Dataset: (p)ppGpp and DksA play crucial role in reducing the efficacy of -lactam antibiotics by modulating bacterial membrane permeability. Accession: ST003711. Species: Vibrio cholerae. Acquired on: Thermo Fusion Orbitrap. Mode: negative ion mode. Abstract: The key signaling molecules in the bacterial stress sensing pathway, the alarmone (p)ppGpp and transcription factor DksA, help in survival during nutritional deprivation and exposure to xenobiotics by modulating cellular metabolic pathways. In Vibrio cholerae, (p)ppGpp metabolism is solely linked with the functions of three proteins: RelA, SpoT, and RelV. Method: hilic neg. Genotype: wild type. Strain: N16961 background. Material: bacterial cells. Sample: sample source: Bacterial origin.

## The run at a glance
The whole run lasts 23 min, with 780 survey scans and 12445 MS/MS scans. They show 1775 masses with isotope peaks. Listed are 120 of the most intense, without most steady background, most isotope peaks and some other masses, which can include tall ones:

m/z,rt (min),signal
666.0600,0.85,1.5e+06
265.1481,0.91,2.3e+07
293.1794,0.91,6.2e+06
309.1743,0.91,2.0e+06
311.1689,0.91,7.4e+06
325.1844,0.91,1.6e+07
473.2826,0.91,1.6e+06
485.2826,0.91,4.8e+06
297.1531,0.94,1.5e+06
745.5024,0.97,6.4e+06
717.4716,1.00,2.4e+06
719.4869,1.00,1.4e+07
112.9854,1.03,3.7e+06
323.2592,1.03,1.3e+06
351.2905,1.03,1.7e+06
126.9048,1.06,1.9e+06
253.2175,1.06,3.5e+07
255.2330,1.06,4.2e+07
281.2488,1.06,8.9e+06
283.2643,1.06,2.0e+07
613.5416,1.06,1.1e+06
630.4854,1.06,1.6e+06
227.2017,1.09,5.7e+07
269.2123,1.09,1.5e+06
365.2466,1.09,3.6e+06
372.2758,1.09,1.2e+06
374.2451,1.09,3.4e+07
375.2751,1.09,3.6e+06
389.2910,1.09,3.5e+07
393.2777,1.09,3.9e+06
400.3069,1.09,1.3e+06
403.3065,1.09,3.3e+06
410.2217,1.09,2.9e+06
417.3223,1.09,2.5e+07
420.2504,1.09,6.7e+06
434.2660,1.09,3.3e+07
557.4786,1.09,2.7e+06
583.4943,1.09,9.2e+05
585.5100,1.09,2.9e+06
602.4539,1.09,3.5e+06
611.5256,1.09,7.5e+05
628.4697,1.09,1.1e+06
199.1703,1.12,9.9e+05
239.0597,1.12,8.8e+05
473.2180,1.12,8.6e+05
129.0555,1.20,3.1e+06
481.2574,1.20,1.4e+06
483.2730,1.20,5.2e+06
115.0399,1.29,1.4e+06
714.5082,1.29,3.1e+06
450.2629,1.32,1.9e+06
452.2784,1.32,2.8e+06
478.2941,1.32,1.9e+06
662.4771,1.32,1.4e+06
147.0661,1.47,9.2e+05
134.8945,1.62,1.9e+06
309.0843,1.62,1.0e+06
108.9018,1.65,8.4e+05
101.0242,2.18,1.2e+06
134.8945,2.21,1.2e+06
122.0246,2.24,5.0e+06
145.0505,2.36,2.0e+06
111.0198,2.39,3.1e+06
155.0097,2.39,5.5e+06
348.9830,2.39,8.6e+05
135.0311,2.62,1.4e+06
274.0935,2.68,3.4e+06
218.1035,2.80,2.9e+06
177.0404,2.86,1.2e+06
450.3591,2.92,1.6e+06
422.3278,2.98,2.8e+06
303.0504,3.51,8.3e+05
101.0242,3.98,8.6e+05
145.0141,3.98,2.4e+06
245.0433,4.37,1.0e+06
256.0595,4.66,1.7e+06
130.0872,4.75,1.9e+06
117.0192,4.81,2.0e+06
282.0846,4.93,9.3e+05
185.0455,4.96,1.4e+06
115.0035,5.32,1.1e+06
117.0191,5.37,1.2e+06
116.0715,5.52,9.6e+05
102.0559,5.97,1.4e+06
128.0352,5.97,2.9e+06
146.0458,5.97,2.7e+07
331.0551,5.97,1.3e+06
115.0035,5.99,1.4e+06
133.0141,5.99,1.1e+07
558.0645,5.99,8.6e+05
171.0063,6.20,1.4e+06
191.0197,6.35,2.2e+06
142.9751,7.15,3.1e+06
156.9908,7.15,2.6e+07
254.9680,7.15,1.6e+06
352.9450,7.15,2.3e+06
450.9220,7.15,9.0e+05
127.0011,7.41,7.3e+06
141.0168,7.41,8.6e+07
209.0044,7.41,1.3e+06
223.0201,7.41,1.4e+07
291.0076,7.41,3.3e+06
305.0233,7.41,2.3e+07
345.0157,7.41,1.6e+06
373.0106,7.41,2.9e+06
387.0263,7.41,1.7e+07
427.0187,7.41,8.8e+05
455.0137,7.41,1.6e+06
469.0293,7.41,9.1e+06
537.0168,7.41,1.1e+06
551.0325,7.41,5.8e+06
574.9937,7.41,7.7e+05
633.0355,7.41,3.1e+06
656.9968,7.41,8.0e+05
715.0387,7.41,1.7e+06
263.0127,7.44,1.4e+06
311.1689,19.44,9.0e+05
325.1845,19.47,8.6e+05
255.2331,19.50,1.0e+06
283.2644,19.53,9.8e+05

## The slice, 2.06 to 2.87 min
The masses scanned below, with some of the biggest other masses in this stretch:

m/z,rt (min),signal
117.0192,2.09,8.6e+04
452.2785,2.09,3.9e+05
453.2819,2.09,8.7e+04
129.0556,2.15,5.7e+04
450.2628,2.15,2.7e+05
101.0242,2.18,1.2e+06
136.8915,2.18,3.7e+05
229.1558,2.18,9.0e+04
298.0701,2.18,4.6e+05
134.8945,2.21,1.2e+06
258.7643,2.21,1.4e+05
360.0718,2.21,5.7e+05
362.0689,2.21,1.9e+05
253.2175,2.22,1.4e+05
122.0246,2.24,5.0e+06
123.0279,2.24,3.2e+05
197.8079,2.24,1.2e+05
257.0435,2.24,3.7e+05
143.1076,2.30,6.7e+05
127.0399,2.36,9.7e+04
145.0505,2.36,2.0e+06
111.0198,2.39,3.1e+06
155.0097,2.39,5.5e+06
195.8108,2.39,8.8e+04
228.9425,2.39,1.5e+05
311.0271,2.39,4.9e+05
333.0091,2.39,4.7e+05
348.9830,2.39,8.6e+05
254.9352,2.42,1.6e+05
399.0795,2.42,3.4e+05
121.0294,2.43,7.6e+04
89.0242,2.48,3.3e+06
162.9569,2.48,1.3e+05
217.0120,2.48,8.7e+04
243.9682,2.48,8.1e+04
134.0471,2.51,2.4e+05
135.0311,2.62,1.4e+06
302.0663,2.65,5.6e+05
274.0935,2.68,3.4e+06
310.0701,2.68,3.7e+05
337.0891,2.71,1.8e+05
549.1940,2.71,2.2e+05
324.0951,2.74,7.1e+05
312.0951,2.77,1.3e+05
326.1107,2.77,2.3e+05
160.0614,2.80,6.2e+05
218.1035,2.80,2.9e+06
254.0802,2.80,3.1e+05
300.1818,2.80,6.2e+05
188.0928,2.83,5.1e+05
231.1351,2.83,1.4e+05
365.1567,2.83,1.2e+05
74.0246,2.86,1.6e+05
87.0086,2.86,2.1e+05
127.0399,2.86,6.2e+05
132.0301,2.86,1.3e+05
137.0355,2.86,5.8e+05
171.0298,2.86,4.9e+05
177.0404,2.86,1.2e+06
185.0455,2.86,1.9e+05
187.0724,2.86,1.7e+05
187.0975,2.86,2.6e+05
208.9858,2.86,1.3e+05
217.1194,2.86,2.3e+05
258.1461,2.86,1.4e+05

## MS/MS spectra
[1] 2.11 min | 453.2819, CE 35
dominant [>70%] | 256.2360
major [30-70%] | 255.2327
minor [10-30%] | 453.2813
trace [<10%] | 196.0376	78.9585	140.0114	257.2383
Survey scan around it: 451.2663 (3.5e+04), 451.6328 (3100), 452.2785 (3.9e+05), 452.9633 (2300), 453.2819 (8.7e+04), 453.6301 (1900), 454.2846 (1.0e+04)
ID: The ion is C21H43NO7P-. The selected precursor is its M+1 isotope peak.

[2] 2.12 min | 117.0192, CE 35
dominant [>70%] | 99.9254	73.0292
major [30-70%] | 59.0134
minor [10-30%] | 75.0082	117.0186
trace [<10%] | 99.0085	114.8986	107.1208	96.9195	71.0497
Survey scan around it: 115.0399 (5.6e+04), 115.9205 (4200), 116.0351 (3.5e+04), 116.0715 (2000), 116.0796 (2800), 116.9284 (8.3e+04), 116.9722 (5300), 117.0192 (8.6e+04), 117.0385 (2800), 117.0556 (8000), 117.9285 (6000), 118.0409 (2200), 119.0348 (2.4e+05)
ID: [M-H]- of C4H6O4; best candidate, uncertain: Succinic acid, O=C(O)CCC(=O)O. (p = 0.63) The spectrum may be mixed.
Possible structures for C4H6O4 [M-H]- (probability): Succinic acid, O=C(O)CCC(=O)O 0.63; something else 0.37
Peaks: 59.0134 C2H3O2- loss of C2H2O2; 73.0292 C3H5O2- loss of CO2; 75.0082 C2H3O3- loss of C2H2O; 99.0085 C4H3O3- loss of H2O; 117.0186 C4H5O4- (precursor)

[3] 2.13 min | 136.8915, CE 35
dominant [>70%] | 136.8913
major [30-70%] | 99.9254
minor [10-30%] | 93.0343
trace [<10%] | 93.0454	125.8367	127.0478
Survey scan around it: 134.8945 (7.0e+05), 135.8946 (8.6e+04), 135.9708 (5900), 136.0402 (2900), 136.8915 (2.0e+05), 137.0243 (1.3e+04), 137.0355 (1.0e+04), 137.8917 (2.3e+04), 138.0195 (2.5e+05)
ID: Likely inorganic or metal-containing ion. A better scan would help confirm this. (p = 0.78)

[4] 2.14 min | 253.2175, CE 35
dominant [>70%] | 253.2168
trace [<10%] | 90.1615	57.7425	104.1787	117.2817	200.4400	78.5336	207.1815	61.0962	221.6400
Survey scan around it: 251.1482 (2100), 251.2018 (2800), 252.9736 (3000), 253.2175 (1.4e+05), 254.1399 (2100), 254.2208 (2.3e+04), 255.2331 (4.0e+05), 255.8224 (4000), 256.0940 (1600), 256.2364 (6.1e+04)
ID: Tentative composition C16H29O2-. A better scan would help confirm this.

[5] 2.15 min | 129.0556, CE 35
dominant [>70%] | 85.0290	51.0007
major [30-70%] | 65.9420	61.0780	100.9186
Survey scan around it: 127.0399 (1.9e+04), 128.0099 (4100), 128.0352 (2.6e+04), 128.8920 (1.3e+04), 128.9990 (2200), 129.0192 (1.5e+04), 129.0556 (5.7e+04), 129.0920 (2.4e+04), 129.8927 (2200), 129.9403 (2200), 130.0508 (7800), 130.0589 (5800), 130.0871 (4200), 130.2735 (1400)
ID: The ion is C6H9O3-. A better scan would help confirm this. Some main peaks are unassigned, so the spectrum may be mixed.

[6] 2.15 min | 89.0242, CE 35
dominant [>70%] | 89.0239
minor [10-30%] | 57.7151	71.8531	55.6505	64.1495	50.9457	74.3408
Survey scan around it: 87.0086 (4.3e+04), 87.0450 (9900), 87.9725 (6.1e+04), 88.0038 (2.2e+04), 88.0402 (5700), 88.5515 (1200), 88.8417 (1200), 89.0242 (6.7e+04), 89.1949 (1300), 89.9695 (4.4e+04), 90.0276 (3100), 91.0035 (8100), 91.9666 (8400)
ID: Tentative composition C3H5O3-. Possibly formed in the source. Some main peaks are unassigned, so the spectrum may be mixed.

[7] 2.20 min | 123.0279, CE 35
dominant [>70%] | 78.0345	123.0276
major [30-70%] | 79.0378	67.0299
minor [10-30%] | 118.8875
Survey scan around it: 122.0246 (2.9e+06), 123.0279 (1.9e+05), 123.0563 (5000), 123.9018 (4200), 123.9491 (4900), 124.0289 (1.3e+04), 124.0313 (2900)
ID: Tentative composition C6H4NO2-. The selected precursor is its M+1 isotope peak.

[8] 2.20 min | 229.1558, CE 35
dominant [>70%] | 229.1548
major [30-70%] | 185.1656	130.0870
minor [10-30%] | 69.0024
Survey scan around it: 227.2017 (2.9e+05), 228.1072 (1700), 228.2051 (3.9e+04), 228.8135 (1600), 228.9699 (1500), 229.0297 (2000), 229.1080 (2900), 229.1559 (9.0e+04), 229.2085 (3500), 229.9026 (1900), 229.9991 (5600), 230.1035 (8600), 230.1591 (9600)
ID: Ion C11H21N2O3-, likely [M-H]- of C11H22N2O3; structure open. (p = 0.90). Likely class: Carboxylic acids and derivatives.
Possible structures for C11H22N2O3 [M-H]- (probability): Valylleucine, CC(C)CC(NC(=O)C(N)C(C)C)C(=O)O 0.28; 2-(5-aminopentanoylamino)-4-methylpentanoic acid, CC(C)CC(NC(=O)CCCCN)C(=O)O 0.22; something else 0.50
Peaks: 130.0870 C6H12NO2- loss of C5H9NO; 185.1656 C10H21N2O- loss of CO2; 229.1548 C11H21N2O3- (precursor)

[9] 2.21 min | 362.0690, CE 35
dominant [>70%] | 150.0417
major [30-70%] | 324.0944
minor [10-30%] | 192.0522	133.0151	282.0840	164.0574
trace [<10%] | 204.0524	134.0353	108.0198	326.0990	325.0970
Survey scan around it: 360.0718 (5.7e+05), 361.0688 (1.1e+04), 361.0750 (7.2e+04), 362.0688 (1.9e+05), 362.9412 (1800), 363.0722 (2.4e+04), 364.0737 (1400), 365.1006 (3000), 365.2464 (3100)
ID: Ion C12H15ClN5O6-, likely [M+Cl]- of C12H15N5O6; structure open. (p = 0.91) Likely class: Purine nucleosides. The selected precursor is its M+2 isotope peak.

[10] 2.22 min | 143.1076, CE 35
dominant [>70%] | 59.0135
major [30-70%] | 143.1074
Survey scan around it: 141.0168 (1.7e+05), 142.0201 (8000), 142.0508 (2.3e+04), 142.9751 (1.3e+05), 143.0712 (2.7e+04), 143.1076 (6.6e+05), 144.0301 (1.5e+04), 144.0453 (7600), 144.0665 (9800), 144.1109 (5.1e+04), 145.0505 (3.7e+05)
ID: Ion C8H15O2-, likely [M-H]- of C8H16O2; structure open. A better scan would help confirm this. (p = 0.76).
Possible structures for C8H16O2 [M-H]- (probability): Hexyl acetate, CCCCCCOC(C)=O 0.22; something else 0.78
Peaks: 59.0135 C2H3O2- loss of C6H12; 143.1074 C8H15O2- (precursor)

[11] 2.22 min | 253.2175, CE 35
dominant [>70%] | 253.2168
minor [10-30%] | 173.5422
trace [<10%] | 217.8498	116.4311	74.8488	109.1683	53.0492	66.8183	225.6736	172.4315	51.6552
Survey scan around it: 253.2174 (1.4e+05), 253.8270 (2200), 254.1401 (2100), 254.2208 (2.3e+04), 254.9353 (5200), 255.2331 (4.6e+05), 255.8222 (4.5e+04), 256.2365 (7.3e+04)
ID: Tentative composition C16H29O2-. A better scan would help confirm this.

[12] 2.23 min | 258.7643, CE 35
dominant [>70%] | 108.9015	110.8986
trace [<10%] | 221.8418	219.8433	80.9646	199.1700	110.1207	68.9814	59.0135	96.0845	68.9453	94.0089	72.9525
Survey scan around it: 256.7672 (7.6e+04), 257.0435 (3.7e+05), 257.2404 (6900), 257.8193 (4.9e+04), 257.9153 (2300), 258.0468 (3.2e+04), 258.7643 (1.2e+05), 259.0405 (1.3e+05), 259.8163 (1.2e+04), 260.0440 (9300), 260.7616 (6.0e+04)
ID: Likely inorganic or metal-containing ion. (p = 0.80) The spectrum may be mixed.

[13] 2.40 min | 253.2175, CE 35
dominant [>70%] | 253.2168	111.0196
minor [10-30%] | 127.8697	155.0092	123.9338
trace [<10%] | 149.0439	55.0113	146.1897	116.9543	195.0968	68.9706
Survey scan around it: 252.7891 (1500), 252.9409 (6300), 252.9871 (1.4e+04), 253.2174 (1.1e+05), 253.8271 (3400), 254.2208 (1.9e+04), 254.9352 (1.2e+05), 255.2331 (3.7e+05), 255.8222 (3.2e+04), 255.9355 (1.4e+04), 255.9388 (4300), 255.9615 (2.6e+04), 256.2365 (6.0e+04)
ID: The ion is C16H29O2-. Some main peaks are unassigned, so the spectrum may be mixed.

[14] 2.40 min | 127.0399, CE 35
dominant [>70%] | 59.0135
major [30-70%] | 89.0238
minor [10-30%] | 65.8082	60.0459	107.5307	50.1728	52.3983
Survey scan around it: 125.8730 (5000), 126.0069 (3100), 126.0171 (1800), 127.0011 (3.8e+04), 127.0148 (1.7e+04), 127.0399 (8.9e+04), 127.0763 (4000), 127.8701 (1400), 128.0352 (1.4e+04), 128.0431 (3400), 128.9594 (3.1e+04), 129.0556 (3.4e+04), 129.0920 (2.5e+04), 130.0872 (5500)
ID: Tentative composition C6H7O3-. (p = 0.70).
Peaks: 59.0135 C2H3O2- loss of C4H4O; 89.0238 C3H5O3- loss of C3H2

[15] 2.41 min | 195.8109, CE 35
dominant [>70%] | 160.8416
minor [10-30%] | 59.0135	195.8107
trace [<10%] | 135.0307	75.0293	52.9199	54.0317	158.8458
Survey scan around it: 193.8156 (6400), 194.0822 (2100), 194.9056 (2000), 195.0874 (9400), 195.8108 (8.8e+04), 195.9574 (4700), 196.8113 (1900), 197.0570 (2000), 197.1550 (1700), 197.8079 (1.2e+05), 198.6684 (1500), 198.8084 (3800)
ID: No annotation.

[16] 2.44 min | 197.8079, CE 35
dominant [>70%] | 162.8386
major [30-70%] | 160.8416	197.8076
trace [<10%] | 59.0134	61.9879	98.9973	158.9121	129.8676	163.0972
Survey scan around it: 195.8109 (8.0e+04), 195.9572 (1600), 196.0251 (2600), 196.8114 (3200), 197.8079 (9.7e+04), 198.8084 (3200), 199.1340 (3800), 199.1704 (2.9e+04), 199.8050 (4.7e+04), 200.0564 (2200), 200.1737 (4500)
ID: Likely inorganic or metal-containing ion. (p = 0.80)

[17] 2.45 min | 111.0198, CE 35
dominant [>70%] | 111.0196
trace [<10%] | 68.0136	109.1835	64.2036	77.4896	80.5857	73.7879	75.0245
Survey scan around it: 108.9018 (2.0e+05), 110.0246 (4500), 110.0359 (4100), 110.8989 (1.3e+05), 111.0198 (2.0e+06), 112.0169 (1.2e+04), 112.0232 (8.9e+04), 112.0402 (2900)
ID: Tentative composition C4H3N2O2-. A better scan would help confirm this.

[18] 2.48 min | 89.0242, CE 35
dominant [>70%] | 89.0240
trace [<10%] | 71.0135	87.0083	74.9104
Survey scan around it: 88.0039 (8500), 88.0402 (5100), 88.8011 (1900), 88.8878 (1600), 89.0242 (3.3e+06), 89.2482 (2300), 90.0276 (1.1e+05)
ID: Tentative composition C3H5O3-. (p = 0.73).
Possible structures for C3H6O3 [M-H]- (probability): Lactic acid, CC(O)C(=O)O 0.07; Dihydroxyacetone, O=C(CO)CO 0.07; something else 0.86
Peaks: 71.0135 C3H3O2- loss of H2O; 89.0240 C3H5O3- (precursor)

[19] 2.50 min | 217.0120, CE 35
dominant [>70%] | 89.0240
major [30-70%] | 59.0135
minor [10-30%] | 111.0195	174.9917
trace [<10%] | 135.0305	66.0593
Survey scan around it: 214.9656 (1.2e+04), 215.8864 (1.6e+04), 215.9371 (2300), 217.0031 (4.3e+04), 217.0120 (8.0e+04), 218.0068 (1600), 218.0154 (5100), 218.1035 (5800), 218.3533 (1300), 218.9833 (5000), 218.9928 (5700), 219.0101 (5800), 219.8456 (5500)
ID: Tentative formulas, best first: C4H10O8P-, score 0.73. Under C4H10O8P-: peaks explained: 89.0240 C3H5O3-, 59.0135 C2H3O2-.

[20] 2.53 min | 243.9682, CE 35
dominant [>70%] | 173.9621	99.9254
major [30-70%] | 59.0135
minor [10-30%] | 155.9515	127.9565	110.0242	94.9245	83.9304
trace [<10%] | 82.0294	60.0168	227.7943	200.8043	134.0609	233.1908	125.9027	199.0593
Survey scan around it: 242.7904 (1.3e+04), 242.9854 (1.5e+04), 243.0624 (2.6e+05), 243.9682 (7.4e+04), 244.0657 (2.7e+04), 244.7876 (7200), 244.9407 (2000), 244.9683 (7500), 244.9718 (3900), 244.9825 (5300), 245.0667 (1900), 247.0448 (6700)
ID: Likely inorganic or metal-containing ion. (p = 0.80)

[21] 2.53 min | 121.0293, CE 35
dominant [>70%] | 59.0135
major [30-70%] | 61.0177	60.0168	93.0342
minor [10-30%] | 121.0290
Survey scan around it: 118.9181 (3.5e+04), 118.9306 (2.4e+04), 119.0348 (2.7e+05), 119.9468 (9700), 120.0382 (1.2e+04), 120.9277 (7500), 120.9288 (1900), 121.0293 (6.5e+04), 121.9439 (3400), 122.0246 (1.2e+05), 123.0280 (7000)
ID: Ion C7H5O2-, likely [M-H]- of C7H6O2; structure open.

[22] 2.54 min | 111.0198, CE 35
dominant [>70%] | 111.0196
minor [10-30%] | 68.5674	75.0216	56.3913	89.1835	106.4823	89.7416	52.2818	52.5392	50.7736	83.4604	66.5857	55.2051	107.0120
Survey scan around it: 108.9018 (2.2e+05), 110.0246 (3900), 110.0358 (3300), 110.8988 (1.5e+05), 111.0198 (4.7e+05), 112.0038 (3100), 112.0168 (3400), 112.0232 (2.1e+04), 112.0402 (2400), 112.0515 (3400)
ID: The ion is C4H3N2O2-. Possibly formed in the source. Some main peaks are unassigned, so the spectrum may be mixed.

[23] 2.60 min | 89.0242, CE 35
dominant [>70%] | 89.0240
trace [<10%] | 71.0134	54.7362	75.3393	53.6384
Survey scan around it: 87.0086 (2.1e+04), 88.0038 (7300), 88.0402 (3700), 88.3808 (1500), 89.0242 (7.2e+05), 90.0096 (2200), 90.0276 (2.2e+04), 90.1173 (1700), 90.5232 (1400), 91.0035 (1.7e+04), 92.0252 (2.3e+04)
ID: The ion is C3H5O3-. A better scan would help confirm this.

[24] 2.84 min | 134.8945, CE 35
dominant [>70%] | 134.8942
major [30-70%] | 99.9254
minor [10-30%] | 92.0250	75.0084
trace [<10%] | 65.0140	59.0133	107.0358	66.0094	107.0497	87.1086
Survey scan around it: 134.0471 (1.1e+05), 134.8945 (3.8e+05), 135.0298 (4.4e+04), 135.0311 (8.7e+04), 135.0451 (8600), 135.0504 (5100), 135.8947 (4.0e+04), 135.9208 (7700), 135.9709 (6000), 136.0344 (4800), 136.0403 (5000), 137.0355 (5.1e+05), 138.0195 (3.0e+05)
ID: Unassigned.

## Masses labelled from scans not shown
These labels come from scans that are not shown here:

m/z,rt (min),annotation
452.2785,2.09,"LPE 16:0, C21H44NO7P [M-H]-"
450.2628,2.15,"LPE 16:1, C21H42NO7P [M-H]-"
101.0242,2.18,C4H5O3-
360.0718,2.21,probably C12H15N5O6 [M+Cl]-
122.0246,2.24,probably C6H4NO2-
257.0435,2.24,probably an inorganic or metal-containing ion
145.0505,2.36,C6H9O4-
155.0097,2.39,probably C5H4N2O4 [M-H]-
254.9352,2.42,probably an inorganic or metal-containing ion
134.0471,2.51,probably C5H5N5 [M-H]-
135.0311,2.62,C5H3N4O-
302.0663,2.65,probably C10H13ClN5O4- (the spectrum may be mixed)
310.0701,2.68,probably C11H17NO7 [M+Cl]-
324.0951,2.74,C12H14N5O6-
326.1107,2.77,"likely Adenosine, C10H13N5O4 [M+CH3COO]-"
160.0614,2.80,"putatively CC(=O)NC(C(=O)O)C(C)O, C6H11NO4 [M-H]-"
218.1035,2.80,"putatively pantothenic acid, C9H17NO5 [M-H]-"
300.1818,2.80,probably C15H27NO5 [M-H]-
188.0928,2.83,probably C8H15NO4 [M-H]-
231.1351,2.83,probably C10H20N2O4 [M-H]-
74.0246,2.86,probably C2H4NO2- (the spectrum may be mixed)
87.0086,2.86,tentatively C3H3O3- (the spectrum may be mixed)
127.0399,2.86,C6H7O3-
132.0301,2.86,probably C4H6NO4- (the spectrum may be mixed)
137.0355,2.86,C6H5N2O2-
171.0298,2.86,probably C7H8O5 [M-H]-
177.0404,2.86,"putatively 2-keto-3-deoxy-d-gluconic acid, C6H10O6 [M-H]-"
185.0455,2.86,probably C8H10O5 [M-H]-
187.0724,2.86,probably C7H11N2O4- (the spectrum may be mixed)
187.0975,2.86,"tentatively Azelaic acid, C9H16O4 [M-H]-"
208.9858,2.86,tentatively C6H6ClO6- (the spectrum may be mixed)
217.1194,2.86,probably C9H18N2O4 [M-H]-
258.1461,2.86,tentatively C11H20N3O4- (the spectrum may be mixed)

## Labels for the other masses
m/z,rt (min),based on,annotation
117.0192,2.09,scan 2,"tentatively Succinic acid, C4H6O4 [M-H]- (the spectrum may be mixed)"
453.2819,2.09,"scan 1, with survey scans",probably an isotope peak of 452.2785
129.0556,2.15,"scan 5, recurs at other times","probably C6H9O3- (the spectrum may be mixed) (perhaps background, or a peak's tail)"
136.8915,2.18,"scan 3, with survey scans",probably an isotope peak of 134.8945
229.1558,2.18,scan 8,probably C11H22N2O3 [M-H]-
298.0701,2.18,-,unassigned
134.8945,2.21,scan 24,unassigned
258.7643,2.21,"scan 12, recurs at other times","probably an inorganic or metal-containing ion (perhaps background, or a peak's tail)"
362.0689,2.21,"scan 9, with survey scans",probably an isotope peak of 360.0718
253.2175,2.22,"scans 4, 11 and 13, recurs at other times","tentatively C16H29O2- (perhaps background, or a peak's tail)"
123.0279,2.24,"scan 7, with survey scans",probably an isotope peak of 122.0246
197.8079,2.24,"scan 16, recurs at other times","probably an inorganic or metal-containing ion (perhaps background, or a peak's tail)"
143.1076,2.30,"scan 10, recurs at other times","probably C8H16O2 [M-H]- (perhaps background, or a peak's tail)"
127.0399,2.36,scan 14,tentatively C6H7O3-
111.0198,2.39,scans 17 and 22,tentatively C4H3N2O2-
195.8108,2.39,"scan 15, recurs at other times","unassigned (perhaps background, or a peak's tail)"
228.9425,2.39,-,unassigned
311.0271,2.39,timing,probably [2M-H]- of the molecule that gives 155.0097 (C5H4N2O4)
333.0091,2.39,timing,probably [2M+Na-2H]- of the molecule that gives 155.0097 (C5H4N2O4)
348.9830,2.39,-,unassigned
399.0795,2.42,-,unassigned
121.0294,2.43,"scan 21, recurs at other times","probably C7H6O2 [M-H]- (perhaps background, or a peak's tail)"
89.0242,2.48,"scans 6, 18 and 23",tentatively C3H5O3- (the spectrum may be mixed)
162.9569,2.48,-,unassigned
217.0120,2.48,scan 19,unassigned
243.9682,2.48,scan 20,probably an inorganic or metal-containing ion
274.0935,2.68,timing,probably [M-H]- of the molecule that gives 310.0701 (C11H17NO7)
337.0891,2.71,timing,probably [M+NO3]- of the molecule that gives 310.0701 (C11H17NO7)
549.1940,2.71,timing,probably [2M-H]- of the molecule that gives 310.0701 (C11H17NO7)
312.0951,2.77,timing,probably [M+HCOO]- of the molecule that gives 326.1107 (likely Adenosine)
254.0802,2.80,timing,probably [M+Cl]- of the molecule that gives 218.1035 (putatively pantothenic acid)
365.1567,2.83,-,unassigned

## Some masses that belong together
- At 2.39 min, 3 masses probably come from one molecule, C5H4N2O4: 155.0097 [M-H]-, 311.0271 [2M-H]- and 333.0091 [2M+Na-2H]-.
- At 2.68 min, 4 masses probably come from one molecule, C11H17NO7: 310.0701 [M+Cl]-, 274.0935 [M-H]-, 337.0891 [M+NO3]- and 549.1940 [2M-H]-.
- At 2.77 min, 2 masses probably come from one molecule, likely Adenosine (C10H13N5O4): 326.1107 [M+CH3COO]- and 312.0951 [M+HCOO]-.
- At 2.80 min, 2 masses probably come from one molecule, putatively pantothenic acid (C9H17NO5): 218.1035 [M-H]- and 254.0802 [M+Cl]-.